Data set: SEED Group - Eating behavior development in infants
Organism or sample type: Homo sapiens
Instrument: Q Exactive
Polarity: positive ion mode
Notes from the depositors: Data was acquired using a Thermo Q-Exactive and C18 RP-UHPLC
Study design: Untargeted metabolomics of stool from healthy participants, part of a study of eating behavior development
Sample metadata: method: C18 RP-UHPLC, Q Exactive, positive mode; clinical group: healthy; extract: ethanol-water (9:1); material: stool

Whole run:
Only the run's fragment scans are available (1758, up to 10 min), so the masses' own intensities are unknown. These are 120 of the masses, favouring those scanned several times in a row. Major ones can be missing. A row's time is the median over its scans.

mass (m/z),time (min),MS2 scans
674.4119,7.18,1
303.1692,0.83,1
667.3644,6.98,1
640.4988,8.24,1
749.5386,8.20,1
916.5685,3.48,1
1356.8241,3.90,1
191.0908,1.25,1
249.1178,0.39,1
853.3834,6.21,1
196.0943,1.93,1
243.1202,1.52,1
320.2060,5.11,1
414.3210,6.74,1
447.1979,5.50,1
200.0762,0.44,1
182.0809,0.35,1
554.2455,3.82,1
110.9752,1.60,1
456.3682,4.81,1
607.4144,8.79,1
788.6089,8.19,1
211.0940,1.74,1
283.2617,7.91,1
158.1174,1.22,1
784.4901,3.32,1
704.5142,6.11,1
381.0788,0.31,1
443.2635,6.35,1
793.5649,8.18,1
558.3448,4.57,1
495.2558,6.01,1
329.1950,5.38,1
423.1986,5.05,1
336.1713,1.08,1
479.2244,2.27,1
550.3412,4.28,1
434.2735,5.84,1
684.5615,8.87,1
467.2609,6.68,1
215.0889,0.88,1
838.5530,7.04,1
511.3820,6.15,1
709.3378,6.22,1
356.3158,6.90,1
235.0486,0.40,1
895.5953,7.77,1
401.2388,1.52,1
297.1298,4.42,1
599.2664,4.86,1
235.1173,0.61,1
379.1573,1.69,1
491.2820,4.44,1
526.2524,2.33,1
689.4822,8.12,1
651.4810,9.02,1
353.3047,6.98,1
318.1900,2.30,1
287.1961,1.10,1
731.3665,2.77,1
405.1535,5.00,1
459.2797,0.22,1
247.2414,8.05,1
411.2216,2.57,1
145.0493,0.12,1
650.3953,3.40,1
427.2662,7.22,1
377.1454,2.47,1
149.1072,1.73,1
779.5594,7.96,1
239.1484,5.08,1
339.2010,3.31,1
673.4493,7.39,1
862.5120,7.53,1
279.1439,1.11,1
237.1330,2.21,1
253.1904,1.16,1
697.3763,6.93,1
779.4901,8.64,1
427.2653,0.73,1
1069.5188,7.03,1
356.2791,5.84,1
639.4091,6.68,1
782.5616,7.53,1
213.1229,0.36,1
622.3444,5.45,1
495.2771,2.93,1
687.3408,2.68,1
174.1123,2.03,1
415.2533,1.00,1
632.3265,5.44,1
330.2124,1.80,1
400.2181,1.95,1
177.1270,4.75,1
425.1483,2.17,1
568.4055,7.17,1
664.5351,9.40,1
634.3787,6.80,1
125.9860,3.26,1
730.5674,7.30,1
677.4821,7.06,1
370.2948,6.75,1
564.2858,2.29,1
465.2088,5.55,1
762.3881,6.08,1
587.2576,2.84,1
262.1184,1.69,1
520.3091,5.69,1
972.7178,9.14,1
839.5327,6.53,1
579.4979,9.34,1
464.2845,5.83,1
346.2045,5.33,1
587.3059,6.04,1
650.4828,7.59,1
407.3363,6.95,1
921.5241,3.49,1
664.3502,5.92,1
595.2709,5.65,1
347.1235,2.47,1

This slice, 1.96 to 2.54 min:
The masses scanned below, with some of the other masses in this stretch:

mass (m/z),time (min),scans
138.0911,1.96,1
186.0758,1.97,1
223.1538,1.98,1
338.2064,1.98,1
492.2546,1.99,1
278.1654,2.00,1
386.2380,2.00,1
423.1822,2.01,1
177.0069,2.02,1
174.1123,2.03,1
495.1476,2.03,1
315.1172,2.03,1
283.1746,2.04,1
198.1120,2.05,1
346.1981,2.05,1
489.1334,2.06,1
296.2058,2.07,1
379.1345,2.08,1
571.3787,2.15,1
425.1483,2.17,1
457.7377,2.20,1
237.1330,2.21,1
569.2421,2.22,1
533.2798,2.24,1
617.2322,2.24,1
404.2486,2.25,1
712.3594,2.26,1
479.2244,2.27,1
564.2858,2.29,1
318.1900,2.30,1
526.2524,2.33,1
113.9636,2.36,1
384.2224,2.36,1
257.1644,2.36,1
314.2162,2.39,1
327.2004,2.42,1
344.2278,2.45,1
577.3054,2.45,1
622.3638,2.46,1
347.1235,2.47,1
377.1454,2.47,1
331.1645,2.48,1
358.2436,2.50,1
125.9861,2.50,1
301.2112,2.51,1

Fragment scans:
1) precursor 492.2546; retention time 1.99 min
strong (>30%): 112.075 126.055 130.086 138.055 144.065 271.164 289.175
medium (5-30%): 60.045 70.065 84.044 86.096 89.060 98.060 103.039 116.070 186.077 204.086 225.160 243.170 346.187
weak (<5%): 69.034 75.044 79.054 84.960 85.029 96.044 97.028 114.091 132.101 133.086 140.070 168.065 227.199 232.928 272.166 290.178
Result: Losses from the precursor: C8H13NO5 to 289.175. Small ions: 144.065 C6H10NO3+, 138.055 C7H8NO2+, 130.086 C6H12NO2+, 126.055 C6H8NO2+, 116.070 C5H10NO2+, 112.075 C6H10NO+, 103.039 C4H7O3+, 98.060 C5H8NO+, 89.060 C4H9O2+, 86.096 C5H12N+, 84.044 C4H6NO+, 70.065 C4H8N+, 60.045 C2H6NO+. Often a marker: 84.044 (glutamate or glutamine fragment); isomers are possible. Formula candidates: C21H38N3O10+ 0.49. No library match.

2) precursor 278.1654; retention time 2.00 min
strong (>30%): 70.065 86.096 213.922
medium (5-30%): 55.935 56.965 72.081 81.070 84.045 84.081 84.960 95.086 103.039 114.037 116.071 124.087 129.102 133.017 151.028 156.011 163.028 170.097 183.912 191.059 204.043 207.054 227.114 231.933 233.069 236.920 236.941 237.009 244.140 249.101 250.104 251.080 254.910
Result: Small ions: 170.097 C12H12N+, 95.086 C7H11+, 86.096 C5H12N+, 84.081 C5H10N+, 81.070 C6H9+, 72.081 C4H10N+, 70.065 C4H8N+. Often a marker: 86.096 (leucine or isoleucine immonium), 70.065 (proline immonium); isomers are possible. No formula scored well. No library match.

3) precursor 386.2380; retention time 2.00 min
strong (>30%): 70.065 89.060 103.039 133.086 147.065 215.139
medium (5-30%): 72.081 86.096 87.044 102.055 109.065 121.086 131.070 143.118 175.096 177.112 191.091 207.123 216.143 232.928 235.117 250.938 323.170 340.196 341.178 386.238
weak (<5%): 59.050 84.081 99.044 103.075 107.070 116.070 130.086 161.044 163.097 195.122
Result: The ion is C16H36NO9+. This scan alone may not settle the call.
Peak assignments:
87.044 = C4H7O2+
89.060 = C4H9O2+
99.044 = C5H7O2+
103.039 = C4H7O3+
103.075 = C5H11O2+
109.065 = C7H9O+
121.086 = C5H13O3+
131.070 = C6H11O3+
147.065 = C6H11O4+
161.044 = C6H9O5+
175.096 = C8H15O4+
177.112 = C8H17O4+
191.091 = C8H15O5+
207.123 = C9H19O5+
323.170 = C14H27O8+
340.196 = C14H30NO8+ (C2H6O lost)
386.238 = C16H36NO9+ (precursor)

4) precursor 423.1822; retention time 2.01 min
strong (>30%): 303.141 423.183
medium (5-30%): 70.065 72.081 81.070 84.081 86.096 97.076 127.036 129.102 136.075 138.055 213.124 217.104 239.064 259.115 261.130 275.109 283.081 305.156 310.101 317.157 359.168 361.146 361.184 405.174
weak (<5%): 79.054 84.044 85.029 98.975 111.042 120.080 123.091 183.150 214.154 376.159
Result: Losses from the precursor: CH2O2 + H2O to 359.168, C6H10O5 to 261.130. Small ions: 138.055 C7H8NO2+, 136.075 C8H10NO+, 129.102 C6H13N2O+, 123.091 C7H11N2+, 120.080 C8H10N+, 97.076 C5H9N2+, 86.096 C5H12N+, 85.029 C4H5O2+, 84.081 C5H10N+, 84.044 C4H6NO+, 81.070 C6H9+, 79.054 C6H7+, 72.081 C4H10N+, 70.065 C4H8N+. Often a marker: 136.075 (tyrosine immonium), 86.096 (leucine or isoleucine immonium), 84.081 (lysine or pipecolate immonium); isomers are possible. No formula scored well. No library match.

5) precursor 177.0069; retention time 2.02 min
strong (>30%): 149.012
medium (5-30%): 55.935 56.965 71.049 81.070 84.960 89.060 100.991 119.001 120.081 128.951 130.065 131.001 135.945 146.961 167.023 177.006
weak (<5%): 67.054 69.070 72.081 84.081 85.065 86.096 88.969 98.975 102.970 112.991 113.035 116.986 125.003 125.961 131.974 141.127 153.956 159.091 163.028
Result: Likely metal adduct ion.

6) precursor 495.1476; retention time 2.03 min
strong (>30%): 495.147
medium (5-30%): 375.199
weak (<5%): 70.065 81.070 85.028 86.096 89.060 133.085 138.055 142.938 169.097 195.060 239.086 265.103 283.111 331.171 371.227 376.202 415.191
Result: Best ion formula, uncertain: C21H28NaO12+. This scan alone may not settle the call.

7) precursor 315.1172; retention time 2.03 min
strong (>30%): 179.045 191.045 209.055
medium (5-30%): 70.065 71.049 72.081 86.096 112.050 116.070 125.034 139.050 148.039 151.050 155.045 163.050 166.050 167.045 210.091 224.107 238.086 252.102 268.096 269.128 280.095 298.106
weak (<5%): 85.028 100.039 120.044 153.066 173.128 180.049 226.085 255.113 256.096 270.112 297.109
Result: Ion C13H19N2O7+, likely [M+H]+ of C13H18N2O7; structure open.
Peak assignments:
70.065 = C4H8N+
71.049 = C4H7O+
72.081 = C4H10N+
85.028 = C4H5O2+
86.096 = C5H12N+
116.070 = C5H10NO2+
125.034 = C5H5N2O2+
139.050 = C6H7N2O2+
148.039 = C8H6NO2+
151.050 = C7H7N2O2+
155.045 = C6H7N2O3+
163.050 = C8H7N2O2+
166.050 = C8H8NO3+
167.045 = C7H7N2O3+
179.045 = C8H7N2O3+
209.055 = C9H9N2O4+

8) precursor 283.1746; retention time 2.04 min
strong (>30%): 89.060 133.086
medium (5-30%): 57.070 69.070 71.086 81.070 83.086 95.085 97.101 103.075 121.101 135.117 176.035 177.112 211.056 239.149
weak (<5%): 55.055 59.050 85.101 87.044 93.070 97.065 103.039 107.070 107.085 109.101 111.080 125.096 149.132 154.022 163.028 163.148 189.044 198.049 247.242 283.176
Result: Likely Hexaethylene glycol, OCCOCCOCCOCCOCCOCCO (C12H26O7, [M+H]+).
Possible structures for C12H26O7 [M+H]+ (probability):
Hexaethylene glycol, OCCOCCOCCOCCOCCOCCO (82%)
other (18%)
Peak assignments:
57.070 = C4H9+
69.070 = C5H9+
71.086 = C5H11+
81.070 = C6H9+
83.086 = C6H11+
85.101 = C6H13+
89.060 = C4H9O2+ (*CCOCCO)
95.085 = C7H11+
97.101 = C7H13+
103.075 = C5H11O2+
107.085 = C8H11+
109.101 = C8H13+
121.101 = C9H13+
135.117 = C10H15+
149.132 = C11H17+
177.112 = C8H17O4+ (*CCOCCOCCOCCO)
239.149 = C10H23O6+ (C2H4O lost)
283.176 = C12H27O7+ (precursor)

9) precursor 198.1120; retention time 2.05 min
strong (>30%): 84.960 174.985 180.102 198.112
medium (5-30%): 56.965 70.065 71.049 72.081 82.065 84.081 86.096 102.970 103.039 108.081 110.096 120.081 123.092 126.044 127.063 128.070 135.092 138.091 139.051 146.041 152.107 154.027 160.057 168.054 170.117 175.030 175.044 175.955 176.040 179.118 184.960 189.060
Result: The ion is C10H16NO3+.
Peak assignments:
70.065 = C4H8N+
71.049 = C4H7O+
72.081 = C4H10N+
82.065 = C5H8N+
84.081 = C5H10N+
86.096 = C5H12N+
103.039 = C4H7O3+ (C6H9N lost)
108.081 = C7H10N+ (C3H6O3 lost)
110.096 = C7H12N+ (C3H4O3 lost)
120.081 = C8H10N+ (C2H6O3 lost)
128.070 = C6H10NO2+ (C4H6O lost)
138.091 = C8H12NO+ (C2H4O2 lost)
152.107 = C9H14NO+ (CH2O2 lost)
170.117 = C9H16NO2+ (CO lost)
180.102 = C10H14NO2+ (H2O lost)
198.112 = C10H16NO3+ (precursor)

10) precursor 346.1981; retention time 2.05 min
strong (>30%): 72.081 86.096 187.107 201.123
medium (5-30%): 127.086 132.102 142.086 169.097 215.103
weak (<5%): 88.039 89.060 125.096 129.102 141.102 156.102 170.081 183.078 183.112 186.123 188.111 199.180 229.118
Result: Ion C15H28N3O6+, likely [M+H]+ of C15H27N3O6; structure open.
Possible structures for C15H27N3O6 [M+H]+ (probability):
Val-Asp-Ile, CCC(C)C(NC(=O)C(CC(=O)O)NC(=O)C(N)C(C)C)C(=O)O (9%)
Val-Asp-Leu, CC(C)CC(NC(=O)C(CC(=O)O)NC(=O)C(N)C(C)C)C(=O)O (7%)
other (84%)
Peak assignments:
72.081 = C4H10N+
86.096 = C5H12N+
88.039 = C3H6NO2+
127.086 = C6H11N2O+
132.102 = C6H14NO2+
141.102 = C7H13N2O+
142.086 = C7H12NO2+
169.097 = C8H13N2O2+
187.107 = C8H15N2O3+
201.123 = C9H17N2O3+
215.103 = C9H15N2O4+

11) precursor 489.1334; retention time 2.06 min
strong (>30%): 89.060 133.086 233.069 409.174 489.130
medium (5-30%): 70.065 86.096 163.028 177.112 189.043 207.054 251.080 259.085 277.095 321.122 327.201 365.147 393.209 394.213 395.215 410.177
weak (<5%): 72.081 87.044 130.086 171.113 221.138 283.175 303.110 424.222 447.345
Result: Small ions: 89.060 C4H9O2+, 86.096 C5H12N+, 70.065 C4H8N+. Often a marker: 89.060 (polyethylene glycol unit); isomers are possible. No formula scored well. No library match.

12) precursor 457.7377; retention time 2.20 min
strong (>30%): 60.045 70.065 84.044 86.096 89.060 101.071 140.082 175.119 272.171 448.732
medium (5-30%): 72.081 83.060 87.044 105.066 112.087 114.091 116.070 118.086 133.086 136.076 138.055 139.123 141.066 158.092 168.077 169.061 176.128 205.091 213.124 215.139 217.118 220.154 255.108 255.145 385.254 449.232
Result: Small ions: 169.061 C7H9N2O3+, 168.077 C7H10N3O2+, 158.092 C6H12N3O2+, 141.066 C6H9N2O2+, 140.082 C6H10N3O+, 139.123 C8H15N2+, 138.055 C7H8NO2+, 136.076 C8H10NO+, 118.086 C5H12NO2+, 116.070 C5H10NO2+, 114.091 C6H12NO+, 112.087 C5H10N3+, 105.066 C3H9N2O2+, 101.071 C4H9N2O+, 89.060 C4H9O2+, 87.044 C4H7O2+, 86.096 C5H12N+, 84.044 C4H6NO+, 83.060 C4H7N2+, 72.081 C4H10N+, 70.065 C4H8N+, 60.045 C2H6NO+. Often a marker: 89.060 (polyethylene glycol unit), 86.096 (leucine or isoleucine immonium), 84.044 (glutamate or glutamine fragment); isomers are possible. No formula scored well. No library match.

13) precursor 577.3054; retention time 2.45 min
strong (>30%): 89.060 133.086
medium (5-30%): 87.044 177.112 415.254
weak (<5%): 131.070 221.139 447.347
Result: Ion C24H49O15+, likely [M+H]+ of C24H48O15; structure open. Class: Organooxygen compounds.
Possible structures for C24H48O15 [M+H]+ (probability):
OCCOCCOCCOCCOCCOCCOCCOCCOCCOC1OC(CO)C(O)C(O)C1O (in silico) (22%)
other (78%)
Peak assignments:
87.044 = C4H7O2+
89.060 = C4H9O2+
177.112 = C8H17O4+
415.254 = C18H39O10+

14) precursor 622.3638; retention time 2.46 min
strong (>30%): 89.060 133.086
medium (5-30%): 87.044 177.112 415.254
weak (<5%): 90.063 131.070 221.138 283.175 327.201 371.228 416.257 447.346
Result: Ion C26H56NO15+, likely [M+NH4]+ of C26H52O15; structure open. Class: Organooxygen compounds.
Possible structures for C26H52O15 [M+NH4]+ (probability):
CC1OC(OCCOCCOCCOCCOCCOCCOCCOCCOCCOCCO)C(O)C(O)C1O (in silico) (10%)
OCCOCCOCCOCCOCCOCCOCCOCCOCCOCCOC1CC(O)C(O)C(CO)O1 (in silico) (3%)
other (87%)
Peak assignments:
87.044 = C4H7O2+
89.060 = C4H9O2+
177.112 = C8H17O4+
415.254 = C18H39O10+

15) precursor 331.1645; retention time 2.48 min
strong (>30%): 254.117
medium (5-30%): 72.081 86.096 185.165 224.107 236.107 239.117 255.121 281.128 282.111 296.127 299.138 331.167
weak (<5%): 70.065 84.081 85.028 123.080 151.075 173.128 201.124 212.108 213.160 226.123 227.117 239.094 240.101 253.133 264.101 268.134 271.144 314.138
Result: Ion C18H23N2O4+, likely [M+H]+ of C18H22N2O4; structure open.
Peak assignments:
72.081 = C4H10N+
86.096 = C5H12N+
224.107 = C15H14NO+
236.107 = C16H14NO+
239.117 = C15H15N2O+ (C3H8O3 lost)
240.101 = C15H14NO2+ (C3H9NO2 lost)
254.117 = C16H16NO2+ (C2H7NO2 lost)
281.128 = C17H17N2O2+
282.111 = C17H16NO3+
296.127 = C18H18NO3+ (H2O + NH3 lost)
299.138 = C17H19N2O3+ (CH4O lost)
331.167 = C18H23N2O4+ (precursor)

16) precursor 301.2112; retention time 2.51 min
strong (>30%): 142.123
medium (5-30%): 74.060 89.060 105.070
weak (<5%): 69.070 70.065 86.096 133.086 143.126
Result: Ion C15H29N2O4+, likely [M+H]+ of C15H28N2O4; structure open. Class: Carboxylic acids and derivatives.
Peak assignments:
69.070 = C5H9+
74.060 = C3H8NO+
105.070 = C8H9+
142.123 = C8H16NO+

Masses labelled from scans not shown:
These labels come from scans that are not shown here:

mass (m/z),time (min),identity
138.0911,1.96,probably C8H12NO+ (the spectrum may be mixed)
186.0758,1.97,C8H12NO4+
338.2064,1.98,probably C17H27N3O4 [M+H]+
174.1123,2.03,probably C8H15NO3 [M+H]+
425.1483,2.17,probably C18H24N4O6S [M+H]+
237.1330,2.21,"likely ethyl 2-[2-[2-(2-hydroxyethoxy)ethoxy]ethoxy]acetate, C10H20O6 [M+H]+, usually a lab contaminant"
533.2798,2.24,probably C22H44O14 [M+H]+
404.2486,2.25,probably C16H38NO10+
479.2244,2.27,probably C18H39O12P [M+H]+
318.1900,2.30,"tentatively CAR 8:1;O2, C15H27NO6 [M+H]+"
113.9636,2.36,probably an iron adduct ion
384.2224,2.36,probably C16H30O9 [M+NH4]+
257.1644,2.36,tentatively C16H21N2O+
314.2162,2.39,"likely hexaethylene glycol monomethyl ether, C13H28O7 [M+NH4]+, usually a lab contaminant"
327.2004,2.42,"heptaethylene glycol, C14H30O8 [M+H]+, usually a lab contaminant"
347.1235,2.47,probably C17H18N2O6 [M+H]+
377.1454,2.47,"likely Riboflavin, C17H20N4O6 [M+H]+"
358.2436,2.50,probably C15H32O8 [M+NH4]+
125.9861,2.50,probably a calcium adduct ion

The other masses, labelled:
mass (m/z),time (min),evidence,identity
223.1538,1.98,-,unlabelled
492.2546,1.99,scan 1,unlabelled
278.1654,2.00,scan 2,unlabelled
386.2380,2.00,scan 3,probably C16H36NO9+
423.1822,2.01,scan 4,unlabelled
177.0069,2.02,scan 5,probably a metal adduct ion
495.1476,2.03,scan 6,tentatively C21H28NaO12+
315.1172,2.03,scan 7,probably C13H18N2O7 [M+H]+
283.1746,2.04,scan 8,"likely Hexaethylene glycol, C12H26O7 [M+H]+, usually a lab contaminant"
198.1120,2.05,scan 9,C10H16NO3+
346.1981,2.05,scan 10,probably C15H27N3O6 [M+H]+
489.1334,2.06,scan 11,unlabelled
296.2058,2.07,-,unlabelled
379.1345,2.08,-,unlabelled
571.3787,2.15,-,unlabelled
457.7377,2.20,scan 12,unlabelled
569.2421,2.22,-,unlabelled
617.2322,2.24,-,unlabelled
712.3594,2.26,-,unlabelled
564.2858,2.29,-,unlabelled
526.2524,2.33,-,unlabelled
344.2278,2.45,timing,"probably [M+NH4]+ of the molecule that gives 327.2004 (heptaethylene glycol), usually a lab contaminant"
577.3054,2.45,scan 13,probably C24H48O15 [M+H]+
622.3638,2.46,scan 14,probably C26H52O15 [M+NH4]+
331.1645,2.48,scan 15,probably C18H22N2O4 [M+H]+
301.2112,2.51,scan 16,probably C15H28N2O4 [M+H]+

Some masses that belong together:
- At 2.42 min, 2 masses probably come from one molecule, heptaethylene glycol (C14H30O8), usually a lab contaminant: 327.2004 [M+H]+ and 344.2278 [M+NH4]+.